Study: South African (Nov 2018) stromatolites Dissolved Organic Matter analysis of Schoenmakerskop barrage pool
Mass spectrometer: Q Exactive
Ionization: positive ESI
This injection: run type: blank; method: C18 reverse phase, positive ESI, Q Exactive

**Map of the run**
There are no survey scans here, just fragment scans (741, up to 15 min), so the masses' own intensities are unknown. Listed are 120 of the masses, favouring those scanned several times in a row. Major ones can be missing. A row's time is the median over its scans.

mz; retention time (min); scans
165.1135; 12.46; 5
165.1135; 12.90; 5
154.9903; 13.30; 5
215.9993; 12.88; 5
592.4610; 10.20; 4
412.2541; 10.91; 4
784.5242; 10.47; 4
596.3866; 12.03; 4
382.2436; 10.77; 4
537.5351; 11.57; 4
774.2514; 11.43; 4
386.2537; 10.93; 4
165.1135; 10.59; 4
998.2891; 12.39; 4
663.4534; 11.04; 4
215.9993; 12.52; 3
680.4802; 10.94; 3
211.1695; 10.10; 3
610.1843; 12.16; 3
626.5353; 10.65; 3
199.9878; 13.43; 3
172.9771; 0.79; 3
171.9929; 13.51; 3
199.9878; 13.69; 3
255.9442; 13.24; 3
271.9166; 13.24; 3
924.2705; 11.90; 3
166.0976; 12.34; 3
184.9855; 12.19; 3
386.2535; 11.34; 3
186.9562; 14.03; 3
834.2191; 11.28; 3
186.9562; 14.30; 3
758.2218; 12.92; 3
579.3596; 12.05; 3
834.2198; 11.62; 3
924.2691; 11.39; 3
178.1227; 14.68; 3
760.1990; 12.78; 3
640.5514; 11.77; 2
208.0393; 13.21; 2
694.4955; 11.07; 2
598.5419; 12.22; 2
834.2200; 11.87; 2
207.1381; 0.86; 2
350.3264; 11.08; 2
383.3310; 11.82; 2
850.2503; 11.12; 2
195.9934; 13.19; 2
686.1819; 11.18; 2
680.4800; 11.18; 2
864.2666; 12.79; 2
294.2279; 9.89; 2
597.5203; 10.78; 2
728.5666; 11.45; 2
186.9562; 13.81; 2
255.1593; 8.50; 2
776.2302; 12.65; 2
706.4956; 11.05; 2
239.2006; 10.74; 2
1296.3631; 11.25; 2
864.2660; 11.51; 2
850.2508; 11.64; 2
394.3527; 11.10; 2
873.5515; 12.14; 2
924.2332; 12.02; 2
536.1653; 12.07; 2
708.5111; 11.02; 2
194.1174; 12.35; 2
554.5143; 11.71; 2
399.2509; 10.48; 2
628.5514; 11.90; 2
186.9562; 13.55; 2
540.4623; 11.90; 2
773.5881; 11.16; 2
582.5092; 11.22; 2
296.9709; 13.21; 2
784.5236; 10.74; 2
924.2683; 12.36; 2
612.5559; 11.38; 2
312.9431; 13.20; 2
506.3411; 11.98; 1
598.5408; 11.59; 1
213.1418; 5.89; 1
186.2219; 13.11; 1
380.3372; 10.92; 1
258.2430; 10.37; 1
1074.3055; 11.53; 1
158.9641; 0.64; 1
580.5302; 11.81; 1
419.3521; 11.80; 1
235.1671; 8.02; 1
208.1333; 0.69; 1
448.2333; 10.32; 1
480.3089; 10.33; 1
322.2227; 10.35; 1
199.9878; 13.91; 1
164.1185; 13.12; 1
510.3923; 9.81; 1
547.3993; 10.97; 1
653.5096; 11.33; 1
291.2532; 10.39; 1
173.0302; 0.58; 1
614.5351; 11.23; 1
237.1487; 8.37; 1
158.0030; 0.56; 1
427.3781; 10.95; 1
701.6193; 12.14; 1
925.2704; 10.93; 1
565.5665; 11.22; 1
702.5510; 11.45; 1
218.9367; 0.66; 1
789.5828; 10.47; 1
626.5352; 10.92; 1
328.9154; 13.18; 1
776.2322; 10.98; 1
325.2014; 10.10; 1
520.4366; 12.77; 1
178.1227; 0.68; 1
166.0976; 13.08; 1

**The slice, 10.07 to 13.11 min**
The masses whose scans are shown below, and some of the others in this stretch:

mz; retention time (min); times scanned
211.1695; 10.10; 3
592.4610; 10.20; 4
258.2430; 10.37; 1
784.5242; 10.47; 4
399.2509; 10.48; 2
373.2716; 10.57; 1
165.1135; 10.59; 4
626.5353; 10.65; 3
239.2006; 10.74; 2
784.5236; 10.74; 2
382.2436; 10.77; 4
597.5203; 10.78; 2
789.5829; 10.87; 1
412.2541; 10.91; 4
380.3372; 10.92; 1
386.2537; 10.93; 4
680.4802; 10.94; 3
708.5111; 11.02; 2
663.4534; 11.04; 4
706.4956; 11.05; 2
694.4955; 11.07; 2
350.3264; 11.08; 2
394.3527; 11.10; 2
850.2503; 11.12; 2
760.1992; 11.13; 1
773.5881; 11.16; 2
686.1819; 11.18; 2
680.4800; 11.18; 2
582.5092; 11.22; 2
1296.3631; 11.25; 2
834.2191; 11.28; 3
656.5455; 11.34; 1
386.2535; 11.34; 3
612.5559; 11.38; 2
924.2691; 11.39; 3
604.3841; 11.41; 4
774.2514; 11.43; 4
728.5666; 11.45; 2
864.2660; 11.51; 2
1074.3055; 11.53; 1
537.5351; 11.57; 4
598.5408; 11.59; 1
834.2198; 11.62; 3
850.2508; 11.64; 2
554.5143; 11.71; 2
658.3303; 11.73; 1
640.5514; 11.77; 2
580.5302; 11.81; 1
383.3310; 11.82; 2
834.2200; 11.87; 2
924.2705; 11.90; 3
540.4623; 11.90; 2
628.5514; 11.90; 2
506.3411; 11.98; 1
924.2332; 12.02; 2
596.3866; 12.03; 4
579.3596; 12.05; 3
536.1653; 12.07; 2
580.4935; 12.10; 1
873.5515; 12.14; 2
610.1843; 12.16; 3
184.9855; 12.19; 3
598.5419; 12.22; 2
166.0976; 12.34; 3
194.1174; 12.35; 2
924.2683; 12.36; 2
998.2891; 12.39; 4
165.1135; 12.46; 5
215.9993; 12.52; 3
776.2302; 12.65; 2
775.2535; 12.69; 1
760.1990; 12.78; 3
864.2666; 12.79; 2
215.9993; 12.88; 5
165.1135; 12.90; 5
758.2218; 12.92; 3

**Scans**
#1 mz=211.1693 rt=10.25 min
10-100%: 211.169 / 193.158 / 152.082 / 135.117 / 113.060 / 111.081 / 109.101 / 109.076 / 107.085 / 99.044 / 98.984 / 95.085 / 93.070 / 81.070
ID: C13H23O2+; most likely C13H22O2 as [M+H]+. No structure assigned.
Peak formulas, by exact mass: m/z 211.169 precursor; m/z 193.158 C13H21O+; m/z 135.117 C10H15+; m/z 113.060 C6H9O2+; m/z 111.081 C7H11O+; m/z 109.101 C8H13+; m/z 107.085 C8H11+; m/z 99.044 C5H7O2+; m/z 95.085 C7H11+; m/z 93.070 C7H9+; m/z 81.070 C6H9+

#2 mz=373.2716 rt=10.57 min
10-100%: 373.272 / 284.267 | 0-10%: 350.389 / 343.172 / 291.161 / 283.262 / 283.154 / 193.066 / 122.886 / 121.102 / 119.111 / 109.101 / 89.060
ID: Low-mass fragments fit 121.102 C9H13+, 109.101 C8H13+, 89.060 C4H9O2+. No confident formula. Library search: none.

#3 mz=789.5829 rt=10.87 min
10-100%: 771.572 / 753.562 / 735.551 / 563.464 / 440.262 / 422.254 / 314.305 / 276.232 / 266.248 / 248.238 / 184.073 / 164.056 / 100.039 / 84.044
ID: Mass differences fit H2O to 771.572, 2 H2O to 753.562, 3 H2O to 735.551. Low-mass fragments fit 100.039 C4H6NO2+, 84.044 C4H6NO+. No confident formula. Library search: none.

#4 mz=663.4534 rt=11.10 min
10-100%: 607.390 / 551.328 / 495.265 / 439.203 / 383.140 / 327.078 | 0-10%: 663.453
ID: C42H63O4P, seen as [M+H]+. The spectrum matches Tris(2,4-di-tert-butylphenyl)phosphate, CC(C)(C)c1ccc(OP(=O)(Oc2ccc(C(C)(C)C)cc2C(C)(C)C)Oc2ccc(C(C)(C)C)cc2C(C)(C)C)c(C(C)(C)C)c1 (MSI level 2). Isomers are not excluded.
Peak formulas, by exact mass: m/z 663.453 precursor; m/z 607.390 C38H56O4P+; m/z 551.328 C34H48O4P+; m/z 495.265 C30H40O4P+; m/z 439.203 C26H32O4P+; m/z 383.140 C22H24O4P+

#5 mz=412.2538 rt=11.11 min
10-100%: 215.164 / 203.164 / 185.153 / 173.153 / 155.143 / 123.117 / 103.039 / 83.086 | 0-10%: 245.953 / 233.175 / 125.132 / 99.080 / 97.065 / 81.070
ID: C18H38NO9+; most likely C18H34O9 as [M+NH4]+. No structure assigned.
Peak formulas, by exact mass: m/z 215.164 C12H23O3+; m/z 203.164 C11H23O3+; m/z 185.153 C11H21O2+; m/z 173.153 C10H21O2+; m/z 155.143 C10H19O+; m/z 123.117 C9H15+; m/z 103.039 C4H7O3+; m/z 99.080 C6H11O+; m/z 83.086 C6H11+; m/z 81.070 C6H9+

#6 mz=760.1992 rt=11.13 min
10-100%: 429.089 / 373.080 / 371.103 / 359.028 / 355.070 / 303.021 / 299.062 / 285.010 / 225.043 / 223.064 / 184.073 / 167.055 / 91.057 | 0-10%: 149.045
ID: Reads as siloxane background ion.

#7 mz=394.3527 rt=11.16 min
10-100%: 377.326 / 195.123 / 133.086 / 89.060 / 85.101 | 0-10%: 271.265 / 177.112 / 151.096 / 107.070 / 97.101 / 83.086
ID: C21H48NO5+; most likely C21H44O5 as [M+NH4]+. No structure assigned. Likely class: Organooxygen compounds.
Candidates for C21H44O5 [M+NH4]+, with the chance of each: 2-[2-[2-(2-tridecoxyethoxy)ethoxy]ethoxy]ethanol, CCCCCCCCCCCCCOCCOCCOCCOCCO (13%); 2-[2-[2-(2-tridecan-7-yloxyethoxy)ethoxy]ethoxy]ethanol, CCCCCCC(CCCCCC)OCCOCCOCCOCCO (6%); CCCCCCCCCCCC(C)OCCOCCOCCOCCO (in silico) (4%); other (77%)
Peak formulas, by exact mass: m/z 377.326 C21H45O5+; m/z 195.123 C8H19O5+; m/z 151.096 C6H15O4+; m/z 107.070 C4H11O3+; m/z 85.101 C6H13+; m/z 83.086 C6H11+

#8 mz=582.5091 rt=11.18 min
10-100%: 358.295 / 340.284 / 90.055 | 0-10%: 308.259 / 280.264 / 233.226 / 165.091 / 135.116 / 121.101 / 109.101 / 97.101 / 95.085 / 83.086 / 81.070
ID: Ion formula C35H68NO5+; adduct and structure open. Likely class: Carboxylic acids and derivatives.
Peak formulas, by exact mass: m/z 358.295 C20H40NO4+; m/z 340.284 C20H38NO3+; m/z 280.264 C18H34NO+; m/z 233.226 C17H29+; m/z 165.091 C10H13O2+; m/z 135.116 C10H15+; m/z 121.101 C9H13+; m/z 97.101 C7H13+; m/z 95.085 C7H11+; m/z 90.055 C3H8NO2+; m/z 83.086 C6H11+; m/z 81.070 C6H9+

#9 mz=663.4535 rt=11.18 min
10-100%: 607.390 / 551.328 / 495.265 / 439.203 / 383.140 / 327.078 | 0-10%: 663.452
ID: Neutral formula C42H63O4P ([M+H]+); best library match Tris(2,4-di-tert-butylphenyl)phosphate, SMILES CC(C)(C)c1ccc(OP(=O)(Oc2ccc(C(C)(C)C)cc2C(C)(C)C)Oc2ccc(C(C)(C)C)cc2C(C)(C)C)c(C(C)(C)C)c1.
Peak formulas, by exact mass: m/z 663.452 precursor; m/z 607.390 C38H56O4P+; m/z 551.328 C34H48O4P+; m/z 495.265 C30H40O4P+; m/z 439.203 C26H32O4P+; m/z 383.140 C22H24O4P+

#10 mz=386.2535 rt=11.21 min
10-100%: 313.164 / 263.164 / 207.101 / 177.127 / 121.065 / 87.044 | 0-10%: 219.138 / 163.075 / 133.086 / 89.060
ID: Ion formula C20H36NO6+; adduct and structure open.
Peak formulas, by exact mass: m/z 313.164 C16H25O6+; m/z 207.101 C12H15O3+; m/z 177.127 C12H17O+; m/z 163.075 C10H11O2+; m/z 121.065 C8H9O+; m/z 87.044 C4H7O2+

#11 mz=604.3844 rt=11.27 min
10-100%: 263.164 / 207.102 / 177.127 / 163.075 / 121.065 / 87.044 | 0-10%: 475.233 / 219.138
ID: Ion formula C34H54NO8+; adduct and structure open.
Peak formulas, by exact mass: m/z 263.164 C16H23O3+; m/z 219.138 C14H19O2+; m/z 207.102 C12H15O3+; m/z 177.127 C12H17O+; m/z 163.075 C10H11O2+; m/z 121.065 C8H9O+; m/z 87.044 C4H7O2+

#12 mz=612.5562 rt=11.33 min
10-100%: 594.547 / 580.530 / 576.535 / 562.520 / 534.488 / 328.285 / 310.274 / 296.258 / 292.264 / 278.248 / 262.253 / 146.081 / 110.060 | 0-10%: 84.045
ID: C37H74NO5+; most likely C37H73NO5 as [M+H]+. No structure assigned.
Peak formulas, by exact mass: m/z 594.547 C37H72NO4+; m/z 580.530 C36H70NO4+; m/z 576.535 C37H70NO3+; m/z 562.520 C36H68NO3+; m/z 534.488 C34H64NO3+; m/z 328.285 C19H38NO3+; m/z 310.274 C19H36NO2+; m/z 296.258 C18H34NO2+; m/z 292.264 C19H34NO+; m/z 278.248 C18H32NO+; m/z 262.253 C18H32N+; m/z 146.081 C6H12NO3+; m/z 110.060 C6H8NO+; m/z 84.045 C4H6NO+

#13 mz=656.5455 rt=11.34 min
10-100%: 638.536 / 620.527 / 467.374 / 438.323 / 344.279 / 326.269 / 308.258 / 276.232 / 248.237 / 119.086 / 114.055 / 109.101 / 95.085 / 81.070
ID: C38H74NO7+; most likely C38H73NO7 as [M+H]+. No structure assigned.
Peak formulas, by exact mass: m/z 638.536 C38H72NO6+; m/z 620.527 C38H70NO5+; m/z 467.374 C28H51O5+; m/z 344.279 C19H38NO4+; m/z 326.269 C19H36NO3+; m/z 308.258 C19H34NO2+; m/z 276.232 C18H30NO+; m/z 248.237 C17H30N+; m/z 119.086 C9H11+; m/z 114.055 C5H8NO2+; m/z 109.101 C8H13+; m/z 95.085 C7H11+; m/z 81.070 C6H9+

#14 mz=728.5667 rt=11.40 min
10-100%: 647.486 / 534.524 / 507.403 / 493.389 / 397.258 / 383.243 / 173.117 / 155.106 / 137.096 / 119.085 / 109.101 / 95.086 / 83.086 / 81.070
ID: C41H78NO9+; most likely C41H74O9 as [M+NH4]+. No structure assigned.
Peak formulas, by exact mass: m/z 647.486 C39H67O7+; m/z 534.524 C35H68NO2+; m/z 507.403 C31H55O5+; m/z 493.389 C30H53O5+; m/z 397.258 C22H37O6+; m/z 383.243 C21H35O6+; m/z 173.117 C9H17O3+; m/z 155.106 C9H15O2+; m/z 137.096 C9H13O+; m/z 119.085 C9H11+; m/z 109.101 C8H13+; m/z 95.086 C7H11+; m/z 83.086 C6H11+; m/z 81.070 C6H9+

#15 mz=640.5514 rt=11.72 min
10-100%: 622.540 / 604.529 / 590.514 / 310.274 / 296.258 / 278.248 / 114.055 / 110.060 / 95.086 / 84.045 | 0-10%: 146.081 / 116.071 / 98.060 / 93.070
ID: Ion formula C38H74NO6+; adduct and structure open.
Peak formulas, by exact mass: m/z 622.540 C38H72NO5+; m/z 604.529 C38H70NO4+; m/z 590.514 C37H68NO4+; m/z 310.274 C19H36NO2+; m/z 296.258 C18H34NO2+; m/z 278.248 C18H32NO+; m/z 146.081 C6H12NO3+; m/z 116.071 C5H10NO2+; m/z 114.055 C5H8NO2+; m/z 110.060 C6H8NO+; m/z 98.060 C5H8NO+; m/z 95.086 C7H11+; m/z 93.070 C7H9+; m/z 84.045 C4H6NO+

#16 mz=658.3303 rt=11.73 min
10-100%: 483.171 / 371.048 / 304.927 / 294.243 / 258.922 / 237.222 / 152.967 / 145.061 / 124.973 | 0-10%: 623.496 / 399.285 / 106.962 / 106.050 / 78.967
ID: Low-mass fragments fit 145.061 C5H9N2O3+, 106.050 C3H8NO3+. No confident formula. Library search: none.

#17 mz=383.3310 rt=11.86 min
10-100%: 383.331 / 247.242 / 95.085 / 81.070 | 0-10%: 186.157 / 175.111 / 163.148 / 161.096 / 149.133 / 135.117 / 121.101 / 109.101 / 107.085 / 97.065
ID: Ion formula C27H43O+; adduct and structure open.
Peak formulas, by exact mass: m/z 383.331 precursor; m/z 247.242 C18H31+; m/z 175.111 C12H15O+; m/z 163.148 C12H19+; m/z 161.096 C11H13O+; m/z 149.133 C11H17+; m/z 135.117 C10H15+; m/z 121.101 C9H13+; m/z 109.101 C8H13+; m/z 107.085 C8H11+; m/z 97.065 C6H9O+; m/z 95.085 C7H11+; m/z 81.070 C6H9+

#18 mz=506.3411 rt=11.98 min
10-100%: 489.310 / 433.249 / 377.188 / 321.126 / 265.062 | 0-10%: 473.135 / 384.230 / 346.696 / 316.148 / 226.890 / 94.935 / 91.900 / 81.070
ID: Tentatively bis(2,4-ditert-butylphenyl) methyl phosphate, COP(=O)(Oc1ccc(C(C)(C)C)cc1C(C)(C)C)Oc1ccc(C(C)(C)C)cc1C(C)(C)C (C29H45O4P, [M+NH4]+).
Candidates for C29H45O4P [M+NH4]+, with the chance of each: bis(2,4-ditert-butylphenyl) methyl phosphate, COP(=O)(Oc1ccc(C(C)(C)C)cc1C(C)(C)C)Oc1ccc(C(C)(C)C)cc1C(C)(C)C (64%); other (36%)
Peak formulas, by exact mass: m/z 433.249 C25H38O4P+; m/z 384.230 C20H35NO4P+; m/z 377.188 C21H30O4P+; m/z 321.126 C17H22O4P+; m/z 265.062 C13H14O4P+; m/z 81.070 C6H9+

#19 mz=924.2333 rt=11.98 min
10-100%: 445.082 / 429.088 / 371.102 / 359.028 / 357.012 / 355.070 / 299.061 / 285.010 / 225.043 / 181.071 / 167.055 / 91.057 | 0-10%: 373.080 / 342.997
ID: Reads as siloxane background ion.

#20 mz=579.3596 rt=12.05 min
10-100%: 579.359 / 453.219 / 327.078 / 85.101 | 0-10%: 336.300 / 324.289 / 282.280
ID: C36H52O4P+; most likely C36H51O4P as [M+H]+. No structure assigned.
Candidates for C36H51O4P [M+H]+, with the chance of each: bis(4-nonylphenyl) phenyl phosphate, CCCCCCCCCc1ccc(OP(=O)(Oc2ccccc2)Oc2ccc(CCCCCCCCC)cc2)cc1 (5%); bis(2-nonylphenyl) phenyl phosphate, CCCCCCCCCc1ccccc1OP(=O)(Oc1ccccc1)Oc1ccccc1CCCCCCCCC (5%); other (90%)
Peak formulas, by exact mass: m/z 579.359 precursor; m/z 453.219 C27H34O4P+; m/z 327.078 C18H16O4P+; m/z 85.101 C6H13+

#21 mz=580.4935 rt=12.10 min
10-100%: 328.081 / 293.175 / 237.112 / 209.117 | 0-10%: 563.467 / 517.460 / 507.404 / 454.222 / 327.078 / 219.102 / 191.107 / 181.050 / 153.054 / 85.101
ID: C35H66NO5+; most likely C35H62O5 as [M+NH4]+. No structure assigned.
Peak formulas, by exact mass: m/z 563.467 C35H63O5+; m/z 517.460 C34H61O3+; m/z 507.404 C31H55O5+; m/z 293.175 C17H25O4+; m/z 237.112 C13H17O4+; m/z 209.117 C12H17O3+; m/z 191.107 C12H15O2+; m/z 181.050 C9H9O4+; m/z 153.054 C8H9O3+

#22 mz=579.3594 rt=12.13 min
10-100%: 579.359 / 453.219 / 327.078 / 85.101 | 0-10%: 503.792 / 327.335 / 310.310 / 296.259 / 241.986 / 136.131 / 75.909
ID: C36H52O4P+; most likely C36H51O4P as [M+H]+. No structure assigned.
Candidates for C36H51O4P [M+H]+, with the chance of each: bis(4-nonylphenyl) phenyl phosphate, CCCCCCCCCc1ccc(OP(=O)(Oc2ccccc2)Oc2ccc(CCCCCCCCC)cc2)cc1 (5%); bis(2-nonylphenyl) phenyl phosphate, CCCCCCCCCc1ccccc1OP(=O)(Oc1ccccc1)Oc1ccccc1CCCCCCCCC (5%); other (90%)
Peak formulas, by exact mass: m/z 579.359 precursor; m/z 453.219 C27H34O4P+; m/z 327.078 C18H16O4P+; m/z 85.101 C6H13+

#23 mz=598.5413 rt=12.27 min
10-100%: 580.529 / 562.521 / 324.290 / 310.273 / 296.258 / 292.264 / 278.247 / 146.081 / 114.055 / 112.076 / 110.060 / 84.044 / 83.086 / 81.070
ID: C36H72NO5+; most likely C36H71NO5 as [M+H]+. No structure assigned.
Peak formulas, by exact mass: m/z 580.529 C36H70NO4+; m/z 562.521 C36H68NO3+; m/z 324.290 C20H38NO2+; m/z 310.273 C19H36NO2+; m/z 296.258 C18H34NO2+; m/z 292.264 C19H34NO+; m/z 278.247 C18H32NO+; m/z 146.081 C6H12NO3+; m/z 114.055 C5H8NO2+; m/z 112.076 C6H10NO+; m/z 110.060 C6H8NO+; m/z 84.044 C4H6NO+; m/z 83.086 C6H11+; m/z 81.070 C6H9+

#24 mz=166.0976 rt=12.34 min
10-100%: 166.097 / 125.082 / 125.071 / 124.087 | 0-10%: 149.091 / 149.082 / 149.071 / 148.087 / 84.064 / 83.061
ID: C8H12N3O+; most likely C8H11N3O as [M+H]+. No structure assigned.
Candidates for C8H11N3O [M+H]+, with the chance of each: N-(2,5-dimethylpyrimidin-4-yl)acetamide, CC(=O)Nc1nc(C)ncc1C (in silico) (9%); CC(=O)Nc1cnc(C)nc1C (in silico) (4%); CC(=O)Nc1nc(C)cnc1C (in silico) (4%); other (83%)
Peak formulas, by exact mass: m/z 166.097 precursor; m/z 148.087 C8H10N3+; m/z 125.071 C6H9N2O+; m/z 124.087 C6H10N3+; m/z 83.061 C4H7N2+

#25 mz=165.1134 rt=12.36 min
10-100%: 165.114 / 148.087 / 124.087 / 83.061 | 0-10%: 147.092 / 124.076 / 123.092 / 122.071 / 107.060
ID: Ion formula C8H13N4+; adduct and structure open.
Peak formulas, by exact mass: m/z 165.114 precursor; m/z 148.087 C8H10N3+; m/z 124.087 C6H10N3+; m/z 123.092 C7H11N2+; m/z 107.060 C6H7N2+; m/z 83.061 C4H7N2+

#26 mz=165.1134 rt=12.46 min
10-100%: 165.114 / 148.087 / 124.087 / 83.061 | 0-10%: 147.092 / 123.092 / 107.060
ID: Ion formula C8H13N4+; adduct and structure open.
Peak formulas, by exact mass: m/z 165.114 precursor; m/z 148.087 C8H10N3+; m/z 124.087 C6H10N3+; m/z 123.092 C7H11N2+; m/z 107.060 C6H7N2+; m/z 83.061 C4H7N2+

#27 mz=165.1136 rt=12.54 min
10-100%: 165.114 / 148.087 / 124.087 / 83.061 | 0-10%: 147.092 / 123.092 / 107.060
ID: Ion formula C8H13N4+; adduct and structure open.
Peak formulas, by exact mass: m/z 165.114 precursor; m/z 148.087 C8H10N3+; m/z 124.087 C6H10N3+; m/z 123.092 C7H11N2+; m/z 107.060 C6H7N2+; m/z 83.061 C4H7N2+

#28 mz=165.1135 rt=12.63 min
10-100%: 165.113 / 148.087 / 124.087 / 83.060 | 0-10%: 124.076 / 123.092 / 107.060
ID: Ion formula C8H13N4+; adduct and structure open.
Peak formulas, by exact mass: m/z 165.113 precursor; m/z 148.087 C8H10N3+; m/z 124.087 C6H10N3+; m/z 123.092 C7H11N2+; m/z 107.060 C6H7N2+; m/z 83.060 C4H7N2+

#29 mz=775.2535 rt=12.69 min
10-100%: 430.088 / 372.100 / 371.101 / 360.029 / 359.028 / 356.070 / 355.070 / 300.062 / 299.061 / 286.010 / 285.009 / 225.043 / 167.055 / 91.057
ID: Reads as siloxane background ion.

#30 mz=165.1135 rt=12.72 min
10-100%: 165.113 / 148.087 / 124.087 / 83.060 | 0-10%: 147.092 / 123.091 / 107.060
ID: Ion formula C8H13N4+; adduct and structure open.
Peak formulas, by exact mass: m/z 165.113 precursor; m/z 148.087 C8H10N3+; m/z 124.087 C6H10N3+; m/z 123.091 C7H11N2+; m/z 107.060 C6H7N2+; m/z 83.060 C4H7N2+

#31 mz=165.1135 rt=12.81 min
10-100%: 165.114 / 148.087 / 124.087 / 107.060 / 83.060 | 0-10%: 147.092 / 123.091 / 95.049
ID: Ion formula C8H13N4+; adduct and structure open.
Peak formulas, by exact mass: m/z 165.114 precursor; m/z 148.087 C8H10N3+; m/z 124.087 C6H10N3+; m/z 123.091 C7H11N2+; m/z 107.060 C6H7N2+; m/z 83.060 C4H7N2+

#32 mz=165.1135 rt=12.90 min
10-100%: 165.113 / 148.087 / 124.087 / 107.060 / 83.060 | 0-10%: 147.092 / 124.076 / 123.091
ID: Ion formula C8H13N4+; adduct and structure open.
Peak formulas, by exact mass: m/z 165.113 precursor; m/z 148.087 C8H10N3+; m/z 124.087 C6H10N3+; m/z 123.091 C7H11N2+; m/z 107.060 C6H7N2+; m/z 83.060 C4H7N2+

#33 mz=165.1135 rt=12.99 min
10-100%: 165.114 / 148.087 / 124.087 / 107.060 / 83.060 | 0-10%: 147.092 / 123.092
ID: Ion formula C8H13N4+; adduct and structure open.
Peak formulas, by exact mass: m/z 165.114 precursor; m/z 148.087 C8H10N3+; m/z 124.087 C6H10N3+; m/z 123.092 C7H11N2+; m/z 107.060 C6H7N2+; m/z 83.060 C4H7N2+

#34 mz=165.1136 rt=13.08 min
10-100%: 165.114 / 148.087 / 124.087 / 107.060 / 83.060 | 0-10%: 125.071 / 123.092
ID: Ion formula C8H13N4+; adduct and structure open.
Peak formulas, by exact mass: m/z 165.114 precursor; m/z 148.087 C8H10N3+; m/z 124.087 C6H10N3+; m/z 123.092 C7H11N2+; m/z 107.060 C6H7N2+; m/z 83.060 C4H7N2+

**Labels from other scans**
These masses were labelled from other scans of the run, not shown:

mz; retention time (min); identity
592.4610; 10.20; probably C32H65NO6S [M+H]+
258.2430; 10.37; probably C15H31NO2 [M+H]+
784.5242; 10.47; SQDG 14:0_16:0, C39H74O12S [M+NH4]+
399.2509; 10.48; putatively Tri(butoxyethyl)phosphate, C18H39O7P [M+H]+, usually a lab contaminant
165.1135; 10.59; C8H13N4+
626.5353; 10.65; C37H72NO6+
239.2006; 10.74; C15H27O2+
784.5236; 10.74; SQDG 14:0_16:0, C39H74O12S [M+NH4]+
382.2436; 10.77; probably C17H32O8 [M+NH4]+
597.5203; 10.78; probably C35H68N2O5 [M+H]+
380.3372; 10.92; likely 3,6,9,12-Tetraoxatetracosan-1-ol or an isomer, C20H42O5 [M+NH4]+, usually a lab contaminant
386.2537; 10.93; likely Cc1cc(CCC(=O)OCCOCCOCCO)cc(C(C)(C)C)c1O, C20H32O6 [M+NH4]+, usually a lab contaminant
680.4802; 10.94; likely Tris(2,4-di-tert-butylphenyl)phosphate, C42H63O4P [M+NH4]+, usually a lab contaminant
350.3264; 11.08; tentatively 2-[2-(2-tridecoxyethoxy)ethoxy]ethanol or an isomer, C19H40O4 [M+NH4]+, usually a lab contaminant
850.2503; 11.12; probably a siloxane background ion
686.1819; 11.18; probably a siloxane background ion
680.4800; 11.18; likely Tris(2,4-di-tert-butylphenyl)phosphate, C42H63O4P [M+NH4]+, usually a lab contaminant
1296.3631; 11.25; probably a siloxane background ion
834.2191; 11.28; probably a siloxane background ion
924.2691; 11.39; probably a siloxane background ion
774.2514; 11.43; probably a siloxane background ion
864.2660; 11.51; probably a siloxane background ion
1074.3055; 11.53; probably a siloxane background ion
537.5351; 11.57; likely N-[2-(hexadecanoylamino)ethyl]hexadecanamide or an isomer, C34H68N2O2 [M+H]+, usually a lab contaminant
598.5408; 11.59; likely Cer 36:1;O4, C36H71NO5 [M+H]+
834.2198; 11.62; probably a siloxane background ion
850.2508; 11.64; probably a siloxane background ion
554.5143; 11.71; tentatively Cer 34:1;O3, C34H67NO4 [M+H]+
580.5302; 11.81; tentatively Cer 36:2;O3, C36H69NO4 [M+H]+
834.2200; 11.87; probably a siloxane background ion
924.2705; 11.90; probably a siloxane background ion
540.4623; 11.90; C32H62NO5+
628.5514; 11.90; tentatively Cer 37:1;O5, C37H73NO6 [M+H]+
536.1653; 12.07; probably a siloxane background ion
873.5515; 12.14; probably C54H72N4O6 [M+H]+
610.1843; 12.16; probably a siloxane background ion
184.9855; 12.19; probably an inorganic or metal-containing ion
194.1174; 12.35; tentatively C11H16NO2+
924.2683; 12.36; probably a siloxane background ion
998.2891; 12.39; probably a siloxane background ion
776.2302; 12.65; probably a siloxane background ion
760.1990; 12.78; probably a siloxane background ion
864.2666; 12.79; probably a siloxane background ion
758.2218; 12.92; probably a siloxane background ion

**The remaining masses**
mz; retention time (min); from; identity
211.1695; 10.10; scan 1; probably C13H22O2 [M+H]+
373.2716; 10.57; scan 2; unknown
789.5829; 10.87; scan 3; unknown
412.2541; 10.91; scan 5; probably C18H34O9 [M+NH4]+
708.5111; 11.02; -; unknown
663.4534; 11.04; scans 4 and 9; putatively Tris(2,4-di-tert-butylphenyl)phosphate, C42H63O4P [M+H]+, usually a lab contaminant
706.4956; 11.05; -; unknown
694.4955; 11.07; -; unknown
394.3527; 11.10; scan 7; probably C21H44O5 [M+NH4]+
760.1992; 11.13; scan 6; probably a siloxane background ion
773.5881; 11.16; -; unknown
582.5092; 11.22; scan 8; C35H68NO5+
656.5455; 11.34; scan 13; probably C38H73NO7 [M+H]+
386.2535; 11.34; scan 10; C20H36NO6+
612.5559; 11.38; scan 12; probably C37H73NO5 [M+H]+
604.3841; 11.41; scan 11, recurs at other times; C34H54NO8+ (perhaps background, or a peak's tail)
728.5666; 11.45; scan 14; probably C41H74O9 [M+NH4]+
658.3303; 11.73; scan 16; unknown
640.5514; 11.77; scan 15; C38H74NO6+
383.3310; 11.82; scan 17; C27H43O+
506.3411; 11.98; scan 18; tentatively bis(2,4-ditert-butylphenyl) methyl phosphate, C29H45O4P [M+NH4]+, usually a lab contaminant
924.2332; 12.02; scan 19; probably a siloxane background ion
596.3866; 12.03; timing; probably [M+NH4]+ of the molecule that gives 579.3596 (C36H51O4P)
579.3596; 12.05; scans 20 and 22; probably C36H51O4P [M+H]+
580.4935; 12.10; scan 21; probably C35H62O5 [M+NH4]+
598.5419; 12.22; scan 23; probably C36H71NO5 [M+H]+
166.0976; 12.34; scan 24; probably C8H11N3O [M+H]+
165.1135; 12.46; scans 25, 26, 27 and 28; C8H13N4+
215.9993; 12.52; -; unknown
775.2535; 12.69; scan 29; probably a siloxane background ion
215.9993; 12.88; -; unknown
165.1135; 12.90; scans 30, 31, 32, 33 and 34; C8H13N4+

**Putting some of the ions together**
- At 12.05 min, 2 masses probably come from one molecule, C36H51O4P: 579.3596 [M+H]+ and 596.3866 [M+NH4]+.